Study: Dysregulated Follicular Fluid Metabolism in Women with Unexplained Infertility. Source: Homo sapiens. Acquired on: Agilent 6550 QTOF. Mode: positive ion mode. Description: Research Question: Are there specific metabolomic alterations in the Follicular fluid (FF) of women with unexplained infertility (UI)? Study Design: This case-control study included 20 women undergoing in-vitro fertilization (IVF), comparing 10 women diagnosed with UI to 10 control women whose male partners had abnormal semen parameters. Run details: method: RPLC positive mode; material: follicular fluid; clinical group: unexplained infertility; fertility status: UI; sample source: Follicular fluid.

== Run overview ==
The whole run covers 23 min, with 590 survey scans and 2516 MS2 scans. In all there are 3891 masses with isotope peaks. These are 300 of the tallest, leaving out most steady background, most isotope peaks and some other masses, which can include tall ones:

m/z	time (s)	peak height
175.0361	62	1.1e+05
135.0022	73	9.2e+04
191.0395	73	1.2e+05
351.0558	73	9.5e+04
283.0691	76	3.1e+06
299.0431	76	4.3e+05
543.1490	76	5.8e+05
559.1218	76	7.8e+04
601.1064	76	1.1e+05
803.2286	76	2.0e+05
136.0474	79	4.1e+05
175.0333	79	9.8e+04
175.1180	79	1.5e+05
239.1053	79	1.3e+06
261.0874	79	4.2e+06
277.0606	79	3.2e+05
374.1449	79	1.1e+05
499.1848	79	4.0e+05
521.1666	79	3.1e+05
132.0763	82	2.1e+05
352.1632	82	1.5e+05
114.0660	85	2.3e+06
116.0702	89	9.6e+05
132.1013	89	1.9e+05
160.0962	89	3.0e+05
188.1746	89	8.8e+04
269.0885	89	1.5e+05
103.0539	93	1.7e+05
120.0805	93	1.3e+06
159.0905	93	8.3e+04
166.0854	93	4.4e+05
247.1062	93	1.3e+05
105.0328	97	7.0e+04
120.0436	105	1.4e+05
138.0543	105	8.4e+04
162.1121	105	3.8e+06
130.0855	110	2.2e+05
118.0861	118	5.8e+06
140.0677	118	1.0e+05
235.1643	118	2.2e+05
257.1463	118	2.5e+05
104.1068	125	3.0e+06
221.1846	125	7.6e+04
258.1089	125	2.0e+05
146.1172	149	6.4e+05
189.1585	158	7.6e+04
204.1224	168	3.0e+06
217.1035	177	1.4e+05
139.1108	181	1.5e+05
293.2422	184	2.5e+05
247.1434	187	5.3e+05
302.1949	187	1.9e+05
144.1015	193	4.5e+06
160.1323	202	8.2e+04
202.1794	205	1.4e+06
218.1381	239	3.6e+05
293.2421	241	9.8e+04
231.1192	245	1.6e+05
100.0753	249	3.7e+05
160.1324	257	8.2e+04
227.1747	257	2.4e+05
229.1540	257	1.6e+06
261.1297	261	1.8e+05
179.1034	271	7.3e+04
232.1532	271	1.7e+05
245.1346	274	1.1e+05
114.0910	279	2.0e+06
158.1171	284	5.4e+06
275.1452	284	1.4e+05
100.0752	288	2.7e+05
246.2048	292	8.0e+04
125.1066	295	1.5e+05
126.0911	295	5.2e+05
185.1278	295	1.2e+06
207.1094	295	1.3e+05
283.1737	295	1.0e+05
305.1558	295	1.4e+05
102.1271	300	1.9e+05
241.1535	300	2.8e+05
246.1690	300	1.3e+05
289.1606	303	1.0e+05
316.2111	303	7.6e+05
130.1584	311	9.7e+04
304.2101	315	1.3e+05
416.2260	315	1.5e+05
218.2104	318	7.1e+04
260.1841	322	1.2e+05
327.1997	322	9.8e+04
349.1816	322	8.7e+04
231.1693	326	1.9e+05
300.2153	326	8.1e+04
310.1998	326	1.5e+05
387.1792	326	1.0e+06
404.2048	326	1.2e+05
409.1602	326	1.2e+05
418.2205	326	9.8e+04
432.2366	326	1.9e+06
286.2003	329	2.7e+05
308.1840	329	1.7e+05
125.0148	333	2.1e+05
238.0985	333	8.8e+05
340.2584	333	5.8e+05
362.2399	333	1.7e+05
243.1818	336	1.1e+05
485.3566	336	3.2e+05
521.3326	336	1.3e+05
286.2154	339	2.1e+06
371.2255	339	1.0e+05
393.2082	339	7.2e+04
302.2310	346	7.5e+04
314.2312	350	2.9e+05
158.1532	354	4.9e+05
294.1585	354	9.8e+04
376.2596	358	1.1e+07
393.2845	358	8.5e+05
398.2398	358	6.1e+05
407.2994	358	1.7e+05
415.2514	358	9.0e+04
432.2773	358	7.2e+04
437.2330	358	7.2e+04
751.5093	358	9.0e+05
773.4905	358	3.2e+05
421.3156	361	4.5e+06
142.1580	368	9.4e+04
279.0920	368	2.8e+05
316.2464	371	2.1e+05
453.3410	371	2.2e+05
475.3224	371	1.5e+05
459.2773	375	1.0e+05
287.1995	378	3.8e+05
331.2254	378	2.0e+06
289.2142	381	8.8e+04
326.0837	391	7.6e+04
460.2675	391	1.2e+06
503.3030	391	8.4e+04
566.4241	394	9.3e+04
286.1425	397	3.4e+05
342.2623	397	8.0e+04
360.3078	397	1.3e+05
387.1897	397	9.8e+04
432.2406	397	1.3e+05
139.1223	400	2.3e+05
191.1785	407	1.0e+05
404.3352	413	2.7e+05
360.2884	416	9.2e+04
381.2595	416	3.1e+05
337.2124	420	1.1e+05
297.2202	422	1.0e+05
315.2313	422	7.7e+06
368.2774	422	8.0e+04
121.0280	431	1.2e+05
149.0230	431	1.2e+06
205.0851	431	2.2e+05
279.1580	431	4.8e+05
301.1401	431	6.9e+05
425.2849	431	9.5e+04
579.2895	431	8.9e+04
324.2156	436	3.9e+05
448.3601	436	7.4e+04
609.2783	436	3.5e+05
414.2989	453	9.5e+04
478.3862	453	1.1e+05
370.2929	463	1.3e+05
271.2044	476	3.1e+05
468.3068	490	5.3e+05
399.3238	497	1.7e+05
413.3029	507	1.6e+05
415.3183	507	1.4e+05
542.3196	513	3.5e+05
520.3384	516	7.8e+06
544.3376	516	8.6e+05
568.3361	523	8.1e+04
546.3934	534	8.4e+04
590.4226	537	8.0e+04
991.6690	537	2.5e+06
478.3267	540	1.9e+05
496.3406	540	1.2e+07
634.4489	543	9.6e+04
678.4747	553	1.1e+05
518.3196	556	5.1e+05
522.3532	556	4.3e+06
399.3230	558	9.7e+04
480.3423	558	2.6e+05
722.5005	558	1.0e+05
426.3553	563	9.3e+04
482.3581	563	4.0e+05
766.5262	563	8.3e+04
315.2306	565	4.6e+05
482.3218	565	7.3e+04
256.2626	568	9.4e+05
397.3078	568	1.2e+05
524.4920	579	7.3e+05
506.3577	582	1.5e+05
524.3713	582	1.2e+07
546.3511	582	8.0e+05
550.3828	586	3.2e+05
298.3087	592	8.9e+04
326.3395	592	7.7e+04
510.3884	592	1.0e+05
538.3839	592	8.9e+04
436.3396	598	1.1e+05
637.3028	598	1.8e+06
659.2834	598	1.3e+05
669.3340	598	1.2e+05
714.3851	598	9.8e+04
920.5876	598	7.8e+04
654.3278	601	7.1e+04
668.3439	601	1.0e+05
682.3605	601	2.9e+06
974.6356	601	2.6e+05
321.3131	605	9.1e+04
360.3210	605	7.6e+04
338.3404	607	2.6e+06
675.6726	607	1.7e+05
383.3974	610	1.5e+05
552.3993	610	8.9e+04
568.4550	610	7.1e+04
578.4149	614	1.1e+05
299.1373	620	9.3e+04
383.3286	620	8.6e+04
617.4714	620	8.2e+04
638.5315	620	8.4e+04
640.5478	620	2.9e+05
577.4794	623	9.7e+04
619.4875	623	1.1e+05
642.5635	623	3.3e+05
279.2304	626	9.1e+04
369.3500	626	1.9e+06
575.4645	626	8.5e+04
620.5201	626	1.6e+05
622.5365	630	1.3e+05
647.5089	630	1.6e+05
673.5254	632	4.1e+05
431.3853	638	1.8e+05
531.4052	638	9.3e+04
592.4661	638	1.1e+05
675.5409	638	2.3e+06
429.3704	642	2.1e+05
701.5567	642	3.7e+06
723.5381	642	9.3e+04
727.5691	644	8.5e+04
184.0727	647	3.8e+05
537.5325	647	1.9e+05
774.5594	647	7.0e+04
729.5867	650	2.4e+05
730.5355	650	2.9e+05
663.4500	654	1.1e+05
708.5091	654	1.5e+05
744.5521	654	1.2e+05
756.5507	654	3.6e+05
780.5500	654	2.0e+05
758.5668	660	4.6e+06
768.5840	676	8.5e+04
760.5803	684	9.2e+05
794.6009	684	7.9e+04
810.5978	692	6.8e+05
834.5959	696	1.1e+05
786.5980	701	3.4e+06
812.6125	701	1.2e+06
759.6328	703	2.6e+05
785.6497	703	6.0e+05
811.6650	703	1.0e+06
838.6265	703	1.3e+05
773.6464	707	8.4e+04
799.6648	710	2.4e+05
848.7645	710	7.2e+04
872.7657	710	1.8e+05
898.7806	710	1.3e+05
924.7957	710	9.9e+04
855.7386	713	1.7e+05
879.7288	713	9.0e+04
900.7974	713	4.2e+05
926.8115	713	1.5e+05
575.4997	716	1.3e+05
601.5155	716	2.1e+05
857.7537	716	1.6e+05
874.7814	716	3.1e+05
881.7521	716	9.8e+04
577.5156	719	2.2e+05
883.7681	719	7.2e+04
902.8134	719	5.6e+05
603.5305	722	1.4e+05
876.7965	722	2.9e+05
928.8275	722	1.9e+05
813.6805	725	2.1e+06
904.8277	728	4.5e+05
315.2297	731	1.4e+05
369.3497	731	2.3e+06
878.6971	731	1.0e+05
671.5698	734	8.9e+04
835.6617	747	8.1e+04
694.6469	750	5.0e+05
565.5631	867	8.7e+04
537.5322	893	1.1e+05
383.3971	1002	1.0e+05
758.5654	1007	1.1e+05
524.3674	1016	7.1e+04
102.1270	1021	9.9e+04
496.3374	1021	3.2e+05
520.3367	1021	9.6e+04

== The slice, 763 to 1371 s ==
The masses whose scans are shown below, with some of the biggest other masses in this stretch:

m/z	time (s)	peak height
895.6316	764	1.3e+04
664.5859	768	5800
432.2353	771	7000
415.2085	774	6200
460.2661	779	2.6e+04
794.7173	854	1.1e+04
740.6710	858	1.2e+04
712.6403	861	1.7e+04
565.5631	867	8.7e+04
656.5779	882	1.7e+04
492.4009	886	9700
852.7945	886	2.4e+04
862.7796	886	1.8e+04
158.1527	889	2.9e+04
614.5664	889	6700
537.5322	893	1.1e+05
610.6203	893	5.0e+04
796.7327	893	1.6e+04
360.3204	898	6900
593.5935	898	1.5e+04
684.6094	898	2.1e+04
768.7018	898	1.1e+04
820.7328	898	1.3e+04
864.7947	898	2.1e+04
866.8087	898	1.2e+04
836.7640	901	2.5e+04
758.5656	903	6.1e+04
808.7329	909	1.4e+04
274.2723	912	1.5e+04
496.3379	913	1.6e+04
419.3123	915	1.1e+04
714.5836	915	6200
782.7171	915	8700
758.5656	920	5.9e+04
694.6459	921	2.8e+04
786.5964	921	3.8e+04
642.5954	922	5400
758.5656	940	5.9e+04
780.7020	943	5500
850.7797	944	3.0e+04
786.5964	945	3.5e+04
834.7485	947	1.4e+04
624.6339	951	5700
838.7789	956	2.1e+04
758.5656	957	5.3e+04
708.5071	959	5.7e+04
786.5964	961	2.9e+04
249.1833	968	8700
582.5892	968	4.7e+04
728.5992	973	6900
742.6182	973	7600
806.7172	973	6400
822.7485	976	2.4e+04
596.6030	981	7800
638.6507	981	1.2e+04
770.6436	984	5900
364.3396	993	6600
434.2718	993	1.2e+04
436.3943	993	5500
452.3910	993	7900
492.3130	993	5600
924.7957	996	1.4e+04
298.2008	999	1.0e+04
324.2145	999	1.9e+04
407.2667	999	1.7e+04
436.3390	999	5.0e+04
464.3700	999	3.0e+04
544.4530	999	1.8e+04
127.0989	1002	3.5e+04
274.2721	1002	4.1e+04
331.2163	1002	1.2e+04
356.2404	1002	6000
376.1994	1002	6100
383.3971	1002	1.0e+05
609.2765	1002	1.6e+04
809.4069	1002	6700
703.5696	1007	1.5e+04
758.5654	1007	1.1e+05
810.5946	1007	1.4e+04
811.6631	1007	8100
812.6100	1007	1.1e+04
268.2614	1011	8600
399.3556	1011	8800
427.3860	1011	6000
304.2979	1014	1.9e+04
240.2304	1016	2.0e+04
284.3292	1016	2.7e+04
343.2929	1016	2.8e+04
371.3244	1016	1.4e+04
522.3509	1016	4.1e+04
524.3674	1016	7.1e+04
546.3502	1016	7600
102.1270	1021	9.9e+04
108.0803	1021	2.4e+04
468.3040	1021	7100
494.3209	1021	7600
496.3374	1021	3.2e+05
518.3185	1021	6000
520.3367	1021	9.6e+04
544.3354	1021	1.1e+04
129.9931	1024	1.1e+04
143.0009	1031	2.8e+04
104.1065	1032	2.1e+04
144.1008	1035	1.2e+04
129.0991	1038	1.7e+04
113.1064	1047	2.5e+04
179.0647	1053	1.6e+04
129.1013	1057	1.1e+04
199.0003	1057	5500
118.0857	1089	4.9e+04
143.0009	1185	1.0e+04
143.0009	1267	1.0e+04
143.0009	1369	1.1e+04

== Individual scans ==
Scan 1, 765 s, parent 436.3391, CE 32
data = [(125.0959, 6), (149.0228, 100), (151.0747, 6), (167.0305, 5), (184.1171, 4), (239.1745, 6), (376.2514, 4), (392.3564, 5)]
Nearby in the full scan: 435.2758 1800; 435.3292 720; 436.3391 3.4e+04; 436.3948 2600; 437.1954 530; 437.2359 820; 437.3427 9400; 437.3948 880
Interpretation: Tentative composition C26H46NO4+. This scan alone may not settle the call.
Peak formulas, by exact mass: m/z 125.0959 C8H13O+; m/z 149.0228 C8H5O3+; m/z 151.0747 C9H11O2+

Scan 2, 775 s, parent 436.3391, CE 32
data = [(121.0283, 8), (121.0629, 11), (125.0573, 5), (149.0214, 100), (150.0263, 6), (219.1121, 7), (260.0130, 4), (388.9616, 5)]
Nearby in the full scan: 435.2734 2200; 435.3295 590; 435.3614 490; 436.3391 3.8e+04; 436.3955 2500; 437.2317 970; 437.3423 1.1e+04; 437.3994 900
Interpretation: Tentative composition C26H46NO4+. This scan alone may not settle the call.
Peak formulas, by exact mass: m/z 121.0283 C7H5O2+; m/z 149.0214 C8H5O3+

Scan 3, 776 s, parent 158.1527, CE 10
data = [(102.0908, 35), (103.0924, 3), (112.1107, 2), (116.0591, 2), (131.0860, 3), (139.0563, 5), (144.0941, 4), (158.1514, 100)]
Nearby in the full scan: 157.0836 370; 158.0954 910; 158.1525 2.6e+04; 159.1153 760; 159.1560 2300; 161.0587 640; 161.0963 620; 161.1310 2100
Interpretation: Neutral losses: C4H8 to 102.0908. Formula candidates: C9H20NO+, score 0.54. If right, neutral C9H19NO, [M+H]+. Assuming C9H20NO+: fragments: 112.1107 C7H14N+, 102.0908 C5H12NO+.

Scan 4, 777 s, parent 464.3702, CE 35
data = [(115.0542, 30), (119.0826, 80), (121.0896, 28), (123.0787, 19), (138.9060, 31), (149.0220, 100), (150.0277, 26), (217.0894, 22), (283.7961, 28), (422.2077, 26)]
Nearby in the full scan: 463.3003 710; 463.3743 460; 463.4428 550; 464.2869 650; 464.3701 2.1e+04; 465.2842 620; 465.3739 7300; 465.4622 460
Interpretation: Tentative composition C28H50NO4+. This scan alone may not settle the call. Some main peaks are unassigned, so the spectrum may be mixed.

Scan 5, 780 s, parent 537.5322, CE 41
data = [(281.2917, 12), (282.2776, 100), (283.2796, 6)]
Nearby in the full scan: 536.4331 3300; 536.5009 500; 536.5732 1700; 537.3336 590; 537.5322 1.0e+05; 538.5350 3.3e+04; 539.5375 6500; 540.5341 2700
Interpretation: Ion formula C34H69N2O2+; adduct and structure open. This scan alone may not settle the call.
Peak formulas, by exact mass: m/z 282.2776 C18H36NO+

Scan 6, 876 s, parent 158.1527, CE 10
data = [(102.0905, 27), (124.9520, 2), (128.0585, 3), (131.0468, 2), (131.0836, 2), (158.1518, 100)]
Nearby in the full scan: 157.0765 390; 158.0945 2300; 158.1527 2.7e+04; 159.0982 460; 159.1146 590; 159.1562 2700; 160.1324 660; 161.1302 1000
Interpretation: Tentative composition C9H20NO+.
Peak formulas, by exact mass: m/z 102.0905 C5H12NO+; m/z 158.1518 precursor

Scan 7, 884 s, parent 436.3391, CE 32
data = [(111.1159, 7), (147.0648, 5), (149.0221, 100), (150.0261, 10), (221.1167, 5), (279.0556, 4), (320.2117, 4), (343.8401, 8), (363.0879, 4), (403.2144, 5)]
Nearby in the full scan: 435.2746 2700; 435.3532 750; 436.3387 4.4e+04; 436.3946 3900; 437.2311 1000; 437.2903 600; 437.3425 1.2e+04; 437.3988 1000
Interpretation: Tentative composition C26H46NO4+. Likely class: Benzene and substituted derivatives.
Peak formulas, by exact mass: m/z 111.1159 C8H15+; m/z 147.0648 C6H11O4+; m/z 149.0221 C8H5O3+; m/z 221.1167 C13H17O3+

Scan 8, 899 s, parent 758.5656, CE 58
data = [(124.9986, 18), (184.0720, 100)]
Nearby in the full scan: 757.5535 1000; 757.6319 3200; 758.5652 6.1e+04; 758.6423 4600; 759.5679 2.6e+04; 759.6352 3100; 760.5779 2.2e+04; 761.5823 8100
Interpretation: Fragments are those of a phosphatidylcholine. Mass fits PC 34:2, C42H80NO8P, as [M+H]+.
Peak formulas, by exact mass: m/z 124.9986 C2H6O4P+; m/z 184.0720 C5H15NO4P+

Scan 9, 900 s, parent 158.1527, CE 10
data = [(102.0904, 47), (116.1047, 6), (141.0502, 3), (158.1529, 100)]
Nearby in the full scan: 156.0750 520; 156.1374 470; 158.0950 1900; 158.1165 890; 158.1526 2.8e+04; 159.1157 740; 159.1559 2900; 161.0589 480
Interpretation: Ion formula C9H20NO+; adduct and structure open.
Peak formulas, by exact mass: m/z 102.0904 C5H12NO+; m/z 158.1529 precursor

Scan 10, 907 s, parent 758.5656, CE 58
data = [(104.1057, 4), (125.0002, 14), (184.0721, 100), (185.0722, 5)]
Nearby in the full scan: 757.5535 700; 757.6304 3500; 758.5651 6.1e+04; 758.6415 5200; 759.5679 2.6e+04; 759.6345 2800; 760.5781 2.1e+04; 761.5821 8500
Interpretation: Lipid: PC 34:2 (C42H80NO8P, [M+H]+).
Peak formulas, by exact mass: m/z 104.1057 C5H14NO+; m/z 184.0721 C5H15NO4P+

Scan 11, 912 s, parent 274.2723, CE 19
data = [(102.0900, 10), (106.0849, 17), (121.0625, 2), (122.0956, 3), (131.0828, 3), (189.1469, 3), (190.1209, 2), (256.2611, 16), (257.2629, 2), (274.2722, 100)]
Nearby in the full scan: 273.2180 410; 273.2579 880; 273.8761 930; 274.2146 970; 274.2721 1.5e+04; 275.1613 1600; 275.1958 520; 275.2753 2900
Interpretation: Ion formula C16H36NO2+; adduct and structure open.
Chance of each structure: Palmitic acid, CCCCCCCCCCCCCCCC(=O)O as [M+NH4]+ 0.26; Lauryldiethanolamine, CCCCCCCCCCCCN(CCO)CCO as [M+H]+ 0.13; Methyl pentadecanoate, CCCCCCCCCCCCCCC(=O)OC as [M+NH4]+ 0.05; not listed 0.56
Peak formulas, by exact mass: m/z 102.0900 C5H12NO+; m/z 106.0849 C4H12NO2+; m/z 256.2611 C16H34NO+; m/z 274.2722 precursor

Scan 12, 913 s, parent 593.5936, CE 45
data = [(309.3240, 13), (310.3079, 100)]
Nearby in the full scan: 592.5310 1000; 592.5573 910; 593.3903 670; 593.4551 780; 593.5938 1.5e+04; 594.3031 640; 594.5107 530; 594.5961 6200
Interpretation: [M+H]+ of C38H76N2O2; a weak lead is CCCCCCCCCCCCCCCCCC(=O)NCCNC(=O)CCCCCCCCCCCCCCCCC or something close to it. Likely class: Fatty Acyls. This scan alone may not settle the call.
Peak formulas, by exact mass: m/z 309.3240 C20H41N2+; m/z 310.3079 C20H40NO+

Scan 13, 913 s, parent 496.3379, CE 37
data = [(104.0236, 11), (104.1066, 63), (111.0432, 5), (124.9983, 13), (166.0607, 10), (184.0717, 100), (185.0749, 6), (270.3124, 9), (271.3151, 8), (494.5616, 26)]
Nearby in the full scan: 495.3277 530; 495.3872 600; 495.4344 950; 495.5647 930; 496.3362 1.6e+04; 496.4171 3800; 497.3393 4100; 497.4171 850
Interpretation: Lipid: LPC 16:0 (C24H50NO7P, [M+H]+).
Peak formulas, by exact mass: m/z 104.1066 C5H14NO+; m/z 111.0432 C6H7O2+; m/z 124.9983 C2H6O4P+; m/z 166.0607 C9H10O3+•; m/z 184.0717 C5H15NO4P+

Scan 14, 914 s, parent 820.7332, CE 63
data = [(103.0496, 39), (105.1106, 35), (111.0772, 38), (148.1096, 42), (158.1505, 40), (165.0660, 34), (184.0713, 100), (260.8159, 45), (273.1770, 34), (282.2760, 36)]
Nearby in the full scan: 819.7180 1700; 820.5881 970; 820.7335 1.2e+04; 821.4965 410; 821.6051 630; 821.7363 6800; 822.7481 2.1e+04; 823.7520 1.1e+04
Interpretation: Small ions: 103.0496 C3H7N2O2+.

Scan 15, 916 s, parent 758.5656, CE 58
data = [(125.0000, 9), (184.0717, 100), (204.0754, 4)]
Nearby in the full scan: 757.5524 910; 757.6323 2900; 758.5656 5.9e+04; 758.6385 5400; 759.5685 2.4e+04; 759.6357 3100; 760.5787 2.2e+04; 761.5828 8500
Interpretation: PC 34:2, C42H80NO8P, [M+H]+; phosphatidylcholine by its class-specific fragments.
Peak formulas, by exact mass: m/z 125.0000 C2H6O4P+; m/z 184.0717 C5H15NO4P+

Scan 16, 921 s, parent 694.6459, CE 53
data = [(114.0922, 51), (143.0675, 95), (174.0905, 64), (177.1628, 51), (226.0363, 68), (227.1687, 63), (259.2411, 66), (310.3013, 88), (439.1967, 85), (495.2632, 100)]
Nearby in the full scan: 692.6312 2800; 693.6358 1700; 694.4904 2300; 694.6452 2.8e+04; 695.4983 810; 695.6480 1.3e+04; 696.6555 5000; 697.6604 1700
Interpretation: Not annotated.

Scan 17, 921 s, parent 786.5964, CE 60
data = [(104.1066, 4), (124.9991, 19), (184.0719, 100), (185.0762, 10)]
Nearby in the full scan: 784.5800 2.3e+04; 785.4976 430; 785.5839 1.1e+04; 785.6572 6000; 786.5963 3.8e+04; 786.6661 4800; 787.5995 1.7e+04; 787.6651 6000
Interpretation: Level 3: PC 36:2 | C44H84NO8P | [M+H]+.
Peak formulas, by exact mass: m/z 104.1066 C5H14NO+; m/z 124.9991 C2H6O4P+; m/z 184.0719 C5H15NO4P+

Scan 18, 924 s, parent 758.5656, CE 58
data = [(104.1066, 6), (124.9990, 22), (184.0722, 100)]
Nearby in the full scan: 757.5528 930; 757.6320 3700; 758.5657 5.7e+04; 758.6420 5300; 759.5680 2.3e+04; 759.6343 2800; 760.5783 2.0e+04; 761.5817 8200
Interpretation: Lipid: PC 34:2 (C42H80NO8P, [M+H]+).
Peak formulas, by exact mass: m/z 104.1066 C5H14NO+; m/z 124.9990 C2H6O4P+; m/z 184.0722 C5H15NO4P+

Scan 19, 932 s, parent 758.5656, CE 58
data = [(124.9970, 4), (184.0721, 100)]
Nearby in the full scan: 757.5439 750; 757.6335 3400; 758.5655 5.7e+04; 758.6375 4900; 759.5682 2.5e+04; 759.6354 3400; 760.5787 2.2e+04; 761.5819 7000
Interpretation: Level 3: PC 34:2 | C42H80NO8P | [M+H]+.
Peak formulas, by exact mass: m/z 184.0721 C5H15NO4P+

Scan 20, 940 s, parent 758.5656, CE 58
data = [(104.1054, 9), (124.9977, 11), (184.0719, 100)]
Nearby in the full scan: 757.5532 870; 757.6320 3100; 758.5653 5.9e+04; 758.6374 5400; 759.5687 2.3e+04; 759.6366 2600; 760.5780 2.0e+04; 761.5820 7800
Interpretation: Level 3: PC 34:2 | C42H80NO8P | [M+H]+.
Peak formulas, by exact mass: m/z 104.1054 C5H14NO+; m/z 184.0719 C5H15NO4P+

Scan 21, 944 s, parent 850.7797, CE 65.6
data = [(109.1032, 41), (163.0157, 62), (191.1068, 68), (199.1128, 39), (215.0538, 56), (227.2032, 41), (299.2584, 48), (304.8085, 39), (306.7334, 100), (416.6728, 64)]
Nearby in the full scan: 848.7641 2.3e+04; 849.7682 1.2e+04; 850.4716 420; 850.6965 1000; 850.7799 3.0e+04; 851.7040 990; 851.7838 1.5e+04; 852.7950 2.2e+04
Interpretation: Tentative composition C53H104NO6+. This scan alone may not settle the call. Some main peaks are unassigned, so the spectrum may be mixed.

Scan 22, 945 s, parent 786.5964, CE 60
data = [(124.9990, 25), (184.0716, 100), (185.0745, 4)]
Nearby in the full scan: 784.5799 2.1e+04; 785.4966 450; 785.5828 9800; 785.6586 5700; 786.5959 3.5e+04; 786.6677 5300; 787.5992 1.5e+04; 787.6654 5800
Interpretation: Fragments are those of a phosphatidylcholine. Mass fits PC 36:2, C44H84NO8P, as [M+H]+. Only the total of carbons and double bonds is known.
Peak formulas, by exact mass: m/z 124.9990 C2H6O4P+; m/z 184.0716 C5H15NO4P+

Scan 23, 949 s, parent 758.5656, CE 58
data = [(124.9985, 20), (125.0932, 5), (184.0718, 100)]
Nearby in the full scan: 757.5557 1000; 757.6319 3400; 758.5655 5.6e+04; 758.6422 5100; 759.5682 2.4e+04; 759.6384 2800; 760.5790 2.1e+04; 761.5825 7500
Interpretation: Lipid: PC 34:2 (C42H80NO8P, [M+H]+).
Peak formulas, by exact mass: m/z 124.9985 C2H6O4P+; m/z 184.0718 C5H15NO4P+

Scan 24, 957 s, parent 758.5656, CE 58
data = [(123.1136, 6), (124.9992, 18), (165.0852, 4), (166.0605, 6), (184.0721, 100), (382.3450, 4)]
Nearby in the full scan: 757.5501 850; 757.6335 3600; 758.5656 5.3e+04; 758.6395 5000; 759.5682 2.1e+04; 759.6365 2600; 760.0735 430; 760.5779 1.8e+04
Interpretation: phosphatidylcholine; PC 34:2; C42H80NO8P; [M+H]+.
Peak formulas, by exact mass: m/z 124.9992 C2H6O4P+; m/z 184.0721 C5H15NO4P+; m/z 382.3450 C27H44N+

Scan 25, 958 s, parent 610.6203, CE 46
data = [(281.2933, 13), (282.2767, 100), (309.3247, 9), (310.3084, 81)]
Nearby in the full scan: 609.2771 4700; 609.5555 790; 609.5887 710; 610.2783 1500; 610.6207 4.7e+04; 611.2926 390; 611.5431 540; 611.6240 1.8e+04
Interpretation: This mass peaks at the same time as that of scan 12, and together they fit one molecule, C38H76N2O2, as [M+H]+ there and [M+NH4]+ here. So this ion is probably C38H80N3O2+.
Peak formulas, by exact mass: m/z 281.2933 C18H37N2+; m/z 282.2767 C18H36NO+; m/z 309.3247 C20H41N2+; m/z 310.3084 C20H40NO+

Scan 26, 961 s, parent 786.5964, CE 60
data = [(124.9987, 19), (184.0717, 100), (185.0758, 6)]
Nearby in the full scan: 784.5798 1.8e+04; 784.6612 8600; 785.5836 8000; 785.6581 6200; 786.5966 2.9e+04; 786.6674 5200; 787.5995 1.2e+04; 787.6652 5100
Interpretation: Lipid: PC 36:2 (C44H84NO8P, [M+H]+). Sum composition; the individual chains are not resolved.
Peak formulas, by exact mass: m/z 124.9987 C2H6O4P+; m/z 184.0717 C5H15NO4P+

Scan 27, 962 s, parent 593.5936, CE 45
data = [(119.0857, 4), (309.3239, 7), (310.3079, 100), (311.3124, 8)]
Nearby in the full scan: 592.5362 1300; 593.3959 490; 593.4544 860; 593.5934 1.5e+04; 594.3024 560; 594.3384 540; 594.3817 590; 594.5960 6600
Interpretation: Likely formula C38H76N2O2 ([M+H]+, ion C38H77N2O2+).
Chance of each structure for C38H76N2O2 [M+H]+: CCCCCCCCCCCCCCCCCC(=O)NCCNC(=O)CCCCCCCCCCCCCCCCC 0.57; N-(2-aminoethyl)-N-octadecanoyloctadecanamide, CCCCCCCCCCCCCCCCCC(=O)N(CCN)C(=O)CCCCCCCCCCCCCCCCC 0.04; not listed 0.39
Peak formulas, by exact mass: m/z 119.0857 C9H11+; m/z 309.3239 C20H41N2+; m/z 310.3079 C20H40NO+

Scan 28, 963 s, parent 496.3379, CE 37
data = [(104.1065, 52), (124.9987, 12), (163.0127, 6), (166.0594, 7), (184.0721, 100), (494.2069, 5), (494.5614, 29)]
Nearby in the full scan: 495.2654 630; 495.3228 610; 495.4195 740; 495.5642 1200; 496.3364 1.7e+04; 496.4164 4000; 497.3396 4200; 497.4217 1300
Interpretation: Lipid: LPC 16:0 (C24H50NO7P, [M+H]+).
Peak formulas, by exact mass: m/z 104.1065 C5H14NO+; m/z 124.9987 C2H6O4P+; m/z 184.0721 C5H15NO4P+

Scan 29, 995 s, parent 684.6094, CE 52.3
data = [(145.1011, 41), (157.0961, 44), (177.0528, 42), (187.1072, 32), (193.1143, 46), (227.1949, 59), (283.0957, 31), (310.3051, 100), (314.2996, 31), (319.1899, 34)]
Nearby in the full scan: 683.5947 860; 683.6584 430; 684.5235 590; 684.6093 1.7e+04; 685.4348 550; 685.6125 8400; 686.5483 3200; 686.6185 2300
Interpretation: Small ions: 157.0961 C7H13N2O2+.

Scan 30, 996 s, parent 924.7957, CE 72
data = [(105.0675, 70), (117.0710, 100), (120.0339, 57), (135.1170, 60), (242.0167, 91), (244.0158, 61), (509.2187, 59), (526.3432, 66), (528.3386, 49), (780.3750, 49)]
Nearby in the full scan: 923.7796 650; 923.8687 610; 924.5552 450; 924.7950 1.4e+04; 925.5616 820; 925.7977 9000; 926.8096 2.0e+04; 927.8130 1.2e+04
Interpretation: Ion formula C59H106NO6+; adduct and structure open. This scan alone may not settle the call. Some main peaks are unassigned, so the spectrum may be mixed.

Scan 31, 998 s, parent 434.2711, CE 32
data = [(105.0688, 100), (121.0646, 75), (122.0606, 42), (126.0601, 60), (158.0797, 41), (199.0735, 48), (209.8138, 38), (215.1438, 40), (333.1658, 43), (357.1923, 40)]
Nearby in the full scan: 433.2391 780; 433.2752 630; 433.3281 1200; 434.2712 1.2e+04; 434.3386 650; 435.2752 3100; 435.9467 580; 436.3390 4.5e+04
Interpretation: Small ions: 121.0646 C8H9O+, 105.0688 C8H9+.

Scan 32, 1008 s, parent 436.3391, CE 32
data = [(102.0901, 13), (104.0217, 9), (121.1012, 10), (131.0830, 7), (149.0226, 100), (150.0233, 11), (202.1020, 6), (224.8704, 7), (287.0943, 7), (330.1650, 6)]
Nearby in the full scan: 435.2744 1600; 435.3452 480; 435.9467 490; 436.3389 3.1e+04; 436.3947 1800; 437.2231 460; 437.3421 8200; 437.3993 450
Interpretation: Tentative composition C26H46NO4+. Likely class: Benzene and substituted derivatives.
Peak formulas, by exact mass: m/z 102.0901 C5H12NO+; m/z 121.1012 C9H13+; m/z 149.0226 C8H5O3+

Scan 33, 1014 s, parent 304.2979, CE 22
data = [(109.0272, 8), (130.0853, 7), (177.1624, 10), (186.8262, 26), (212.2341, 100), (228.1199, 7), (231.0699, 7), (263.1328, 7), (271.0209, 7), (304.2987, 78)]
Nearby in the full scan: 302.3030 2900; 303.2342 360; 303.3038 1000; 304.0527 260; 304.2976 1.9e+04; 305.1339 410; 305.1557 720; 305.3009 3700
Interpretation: Tentative composition C21H38N+. Some main peaks are unassigned, so the spectrum may be mixed.

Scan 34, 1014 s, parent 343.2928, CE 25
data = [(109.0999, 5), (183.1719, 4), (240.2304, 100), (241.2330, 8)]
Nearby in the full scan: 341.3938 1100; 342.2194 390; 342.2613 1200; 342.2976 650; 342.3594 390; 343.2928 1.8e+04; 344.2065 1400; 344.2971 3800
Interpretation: Ion formula C19H39N2O3+; adduct and structure open. Likely class: Carboxylic acids and derivatives.
Peak formulas, by exact mass: m/z 109.0999 C8H13+; m/z 240.2304 C15H30NO+

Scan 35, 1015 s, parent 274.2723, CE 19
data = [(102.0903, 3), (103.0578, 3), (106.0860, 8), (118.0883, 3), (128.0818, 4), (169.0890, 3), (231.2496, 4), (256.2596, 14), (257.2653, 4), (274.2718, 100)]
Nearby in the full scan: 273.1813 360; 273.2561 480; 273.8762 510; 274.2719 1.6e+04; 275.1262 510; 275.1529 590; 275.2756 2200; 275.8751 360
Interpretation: Tentative composition C16H36NO2+.

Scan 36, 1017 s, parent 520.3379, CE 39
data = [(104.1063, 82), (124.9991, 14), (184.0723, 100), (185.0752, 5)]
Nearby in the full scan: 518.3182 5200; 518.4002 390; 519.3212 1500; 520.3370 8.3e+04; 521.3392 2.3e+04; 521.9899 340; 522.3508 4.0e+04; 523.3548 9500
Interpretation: Likely formula C26H50NO7P ([M+H]+, ion C26H51NO7P+). Likely class: Glycerophospholipids.
Peak formulas, by exact mass: m/z 104.1063 C5H14NO+; m/z 124.9991 C2H6O4P+; m/z 184.0723 C5H15NO4P+

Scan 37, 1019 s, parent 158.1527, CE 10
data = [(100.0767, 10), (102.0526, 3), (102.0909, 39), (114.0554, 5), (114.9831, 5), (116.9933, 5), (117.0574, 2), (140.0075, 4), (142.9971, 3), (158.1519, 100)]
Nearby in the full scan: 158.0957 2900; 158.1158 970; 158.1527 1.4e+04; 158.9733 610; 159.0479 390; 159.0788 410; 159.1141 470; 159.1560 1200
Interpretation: Tentative composition C9H20NO+.
Peak formulas, by exact mass: m/z 102.0909 C5H12NO+; m/z 158.1519 precursor

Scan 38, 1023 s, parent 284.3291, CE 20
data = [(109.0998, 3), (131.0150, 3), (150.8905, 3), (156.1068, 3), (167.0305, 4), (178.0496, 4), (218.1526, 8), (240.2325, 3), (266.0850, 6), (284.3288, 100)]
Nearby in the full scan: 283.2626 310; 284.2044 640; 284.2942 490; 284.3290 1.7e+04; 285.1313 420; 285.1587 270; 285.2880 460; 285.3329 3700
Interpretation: Unassigned.

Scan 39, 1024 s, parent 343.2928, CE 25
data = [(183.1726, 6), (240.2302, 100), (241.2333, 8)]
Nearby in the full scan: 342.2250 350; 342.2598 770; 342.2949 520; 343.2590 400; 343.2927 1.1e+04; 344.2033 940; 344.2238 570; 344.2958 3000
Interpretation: Formula candidates: C19H39N2O3+, score 0.16.

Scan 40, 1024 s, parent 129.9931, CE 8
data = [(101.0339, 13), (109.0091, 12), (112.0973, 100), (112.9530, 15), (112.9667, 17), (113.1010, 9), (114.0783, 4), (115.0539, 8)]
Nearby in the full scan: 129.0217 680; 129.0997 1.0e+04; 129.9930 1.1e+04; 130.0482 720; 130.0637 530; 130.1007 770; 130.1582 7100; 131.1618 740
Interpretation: Neutral losses: NH3 to 112.9667.

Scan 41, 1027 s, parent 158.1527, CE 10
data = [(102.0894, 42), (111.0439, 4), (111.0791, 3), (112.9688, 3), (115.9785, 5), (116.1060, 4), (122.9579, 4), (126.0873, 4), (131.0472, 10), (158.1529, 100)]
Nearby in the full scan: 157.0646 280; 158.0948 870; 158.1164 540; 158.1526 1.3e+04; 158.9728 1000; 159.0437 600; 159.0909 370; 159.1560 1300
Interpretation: Tentative composition C9H20NO+.

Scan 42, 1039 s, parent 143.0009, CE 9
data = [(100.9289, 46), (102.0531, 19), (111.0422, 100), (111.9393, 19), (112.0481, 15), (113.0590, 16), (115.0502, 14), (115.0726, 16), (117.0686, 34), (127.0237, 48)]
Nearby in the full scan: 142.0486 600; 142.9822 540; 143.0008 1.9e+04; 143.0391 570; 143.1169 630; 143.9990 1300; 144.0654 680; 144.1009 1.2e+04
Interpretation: No annotation.

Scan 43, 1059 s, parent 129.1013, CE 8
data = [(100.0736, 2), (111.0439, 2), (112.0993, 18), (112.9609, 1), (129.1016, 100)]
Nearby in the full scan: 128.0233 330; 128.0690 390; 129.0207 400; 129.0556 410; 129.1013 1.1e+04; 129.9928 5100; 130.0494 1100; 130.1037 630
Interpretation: Ion formula C6H13N2O+; adduct and structure open.

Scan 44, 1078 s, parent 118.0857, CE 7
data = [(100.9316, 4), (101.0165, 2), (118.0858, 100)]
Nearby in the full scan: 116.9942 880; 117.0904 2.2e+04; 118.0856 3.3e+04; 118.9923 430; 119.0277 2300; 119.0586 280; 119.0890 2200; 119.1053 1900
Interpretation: Tentative composition C5H12NO2+. This scan alone may not settle the call.

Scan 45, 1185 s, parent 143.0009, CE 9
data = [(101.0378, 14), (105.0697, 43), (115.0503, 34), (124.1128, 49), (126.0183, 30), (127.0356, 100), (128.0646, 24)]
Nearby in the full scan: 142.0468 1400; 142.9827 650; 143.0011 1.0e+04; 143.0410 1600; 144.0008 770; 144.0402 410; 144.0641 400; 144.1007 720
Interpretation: Unknown.

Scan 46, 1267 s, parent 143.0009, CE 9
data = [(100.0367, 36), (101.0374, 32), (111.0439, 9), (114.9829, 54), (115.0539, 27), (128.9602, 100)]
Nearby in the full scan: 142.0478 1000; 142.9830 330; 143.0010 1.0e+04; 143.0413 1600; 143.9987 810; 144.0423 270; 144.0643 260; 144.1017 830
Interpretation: No confident match or formula.

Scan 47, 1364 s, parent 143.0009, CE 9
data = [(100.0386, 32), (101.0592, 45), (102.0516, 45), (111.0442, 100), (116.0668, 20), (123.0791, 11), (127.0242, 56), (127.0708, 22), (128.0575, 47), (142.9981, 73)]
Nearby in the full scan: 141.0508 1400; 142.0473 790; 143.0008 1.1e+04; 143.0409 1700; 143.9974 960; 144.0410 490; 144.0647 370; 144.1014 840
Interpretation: Unknown.

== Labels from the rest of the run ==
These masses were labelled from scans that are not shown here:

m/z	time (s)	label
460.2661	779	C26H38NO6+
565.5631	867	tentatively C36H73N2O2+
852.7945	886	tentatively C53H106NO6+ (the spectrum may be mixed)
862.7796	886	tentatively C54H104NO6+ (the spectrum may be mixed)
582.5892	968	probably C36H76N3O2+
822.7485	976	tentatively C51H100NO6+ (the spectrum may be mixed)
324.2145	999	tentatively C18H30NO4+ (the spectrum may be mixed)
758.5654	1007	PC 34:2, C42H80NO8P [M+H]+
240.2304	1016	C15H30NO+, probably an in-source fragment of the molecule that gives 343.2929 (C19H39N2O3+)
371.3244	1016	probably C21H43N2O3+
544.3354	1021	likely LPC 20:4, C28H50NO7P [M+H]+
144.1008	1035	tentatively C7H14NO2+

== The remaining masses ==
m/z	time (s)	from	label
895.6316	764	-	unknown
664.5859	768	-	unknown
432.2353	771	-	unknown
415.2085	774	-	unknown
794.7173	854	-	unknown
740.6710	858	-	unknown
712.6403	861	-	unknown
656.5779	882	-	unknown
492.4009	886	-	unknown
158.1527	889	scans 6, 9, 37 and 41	tentatively C9H20NO+
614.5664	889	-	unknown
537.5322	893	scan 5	probably C34H69N2O2+
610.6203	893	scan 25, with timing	probably [M+NH4]+ of the molecule that gives 593.5935 (C38H76N2O2), usually a lab contaminant
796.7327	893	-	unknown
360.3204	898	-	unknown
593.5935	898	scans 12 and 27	tentatively CCCCCCCCCCCCCCCCCC(=O)NCCNC(=O)CCCCCCCCCCCCCCCCC or an isomer, C38H76N2O2 [M+H]+, usually a lab contaminant
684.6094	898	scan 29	unknown
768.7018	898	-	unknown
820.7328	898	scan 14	unknown
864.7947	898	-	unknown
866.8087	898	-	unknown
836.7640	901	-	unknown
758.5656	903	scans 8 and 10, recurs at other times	PC 34:2, C42H80NO8P [M+H]+ (perhaps background, or a peak's tail)
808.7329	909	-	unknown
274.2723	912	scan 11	C16H36NO2+
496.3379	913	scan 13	LPC 16:0, C24H50NO7P [M+H]+
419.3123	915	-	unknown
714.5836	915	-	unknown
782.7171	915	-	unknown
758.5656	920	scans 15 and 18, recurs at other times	PC 34:2, C42H80NO8P [M+H]+ (perhaps background, or a peak's tail)
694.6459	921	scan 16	unknown
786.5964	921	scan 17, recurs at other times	PC 36:2, C44H84NO8P [M+H]+ (perhaps background, or a peak's tail)
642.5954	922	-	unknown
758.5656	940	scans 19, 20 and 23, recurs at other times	PC 34:2, C42H80NO8P [M+H]+ (perhaps background, or a peak's tail)
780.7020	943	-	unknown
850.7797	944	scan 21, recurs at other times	tentatively C53H104NO6+ (the spectrum may be mixed) (perhaps background, or a peak's tail)
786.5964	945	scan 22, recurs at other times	PC 36:2, C44H84NO8P [M+H]+ (perhaps background, or a peak's tail)
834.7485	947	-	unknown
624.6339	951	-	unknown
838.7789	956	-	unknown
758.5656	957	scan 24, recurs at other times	PC 34:2, C42H80NO8P [M+H]+ (perhaps background, or a peak's tail)
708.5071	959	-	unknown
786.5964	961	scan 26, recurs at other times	PC 36:2, C44H84NO8P [M+H]+ (perhaps background, or a peak's tail)
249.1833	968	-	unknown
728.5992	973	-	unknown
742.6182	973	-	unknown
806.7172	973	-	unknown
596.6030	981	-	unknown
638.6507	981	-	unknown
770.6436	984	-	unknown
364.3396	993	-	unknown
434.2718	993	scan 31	unknown
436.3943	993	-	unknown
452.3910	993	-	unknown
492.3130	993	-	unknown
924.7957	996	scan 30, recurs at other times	probably C59H106NO6+ (the spectrum may be mixed) (perhaps background, or a peak's tail)
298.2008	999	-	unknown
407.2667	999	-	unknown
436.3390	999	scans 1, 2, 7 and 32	tentatively C26H46NO4+
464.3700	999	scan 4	tentatively C28H50NO4+ (the spectrum may be mixed)
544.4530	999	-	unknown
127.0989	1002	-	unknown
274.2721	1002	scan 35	tentatively C16H36NO2+
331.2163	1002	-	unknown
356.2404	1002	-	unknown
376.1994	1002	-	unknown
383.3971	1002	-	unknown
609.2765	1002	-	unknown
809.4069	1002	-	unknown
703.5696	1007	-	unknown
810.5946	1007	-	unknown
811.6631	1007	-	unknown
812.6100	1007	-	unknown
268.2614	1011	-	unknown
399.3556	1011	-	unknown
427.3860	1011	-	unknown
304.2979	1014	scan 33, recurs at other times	tentatively C21H38N+ (the spectrum may be mixed) (perhaps background, or a peak's tail)
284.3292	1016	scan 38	unknown
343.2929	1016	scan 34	C19H39N2O3+
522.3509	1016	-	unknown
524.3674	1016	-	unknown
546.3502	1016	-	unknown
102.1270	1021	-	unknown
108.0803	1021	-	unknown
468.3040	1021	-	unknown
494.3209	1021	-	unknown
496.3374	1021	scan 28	LPC 16:0, C24H50NO7P [M+H]+
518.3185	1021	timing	probably [M+Na]+ of the molecule that gives 496.3374 (LPC 16:0)
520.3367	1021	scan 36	probably C26H50NO7P [M+H]+
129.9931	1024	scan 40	unknown
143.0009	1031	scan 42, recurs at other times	unknown (perhaps background, or a peak's tail)
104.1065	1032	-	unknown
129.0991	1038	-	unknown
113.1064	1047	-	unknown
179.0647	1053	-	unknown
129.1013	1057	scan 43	C6H13N2O+
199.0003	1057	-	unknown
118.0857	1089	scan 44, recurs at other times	tentatively C5H12NO2+ (perhaps background, or a peak's tail)
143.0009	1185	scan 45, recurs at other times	unknown (perhaps background, or a peak's tail)
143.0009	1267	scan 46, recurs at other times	unknown (perhaps background, or a peak's tail)
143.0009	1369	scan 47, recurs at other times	unknown (perhaps background, or a peak's tail)

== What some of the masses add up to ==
- At 898 s, 2 masses probably come from one molecule, tentatively CCCCCCCCCCCCCCCCCC(=O)NCCNC(=O)CCCCCCCCCCCCCCCCC or an isomer (C38H76N2O2), usually a lab contaminant: 593.5935 [M+H]+ and 610.6203 [M+NH4]+.
- At 1021 s, 2 masses probably come from one molecule, LPC 16:0 (C24H50NO7P): 496.3374 [M+H]+ and 518.3185 [M+Na]+.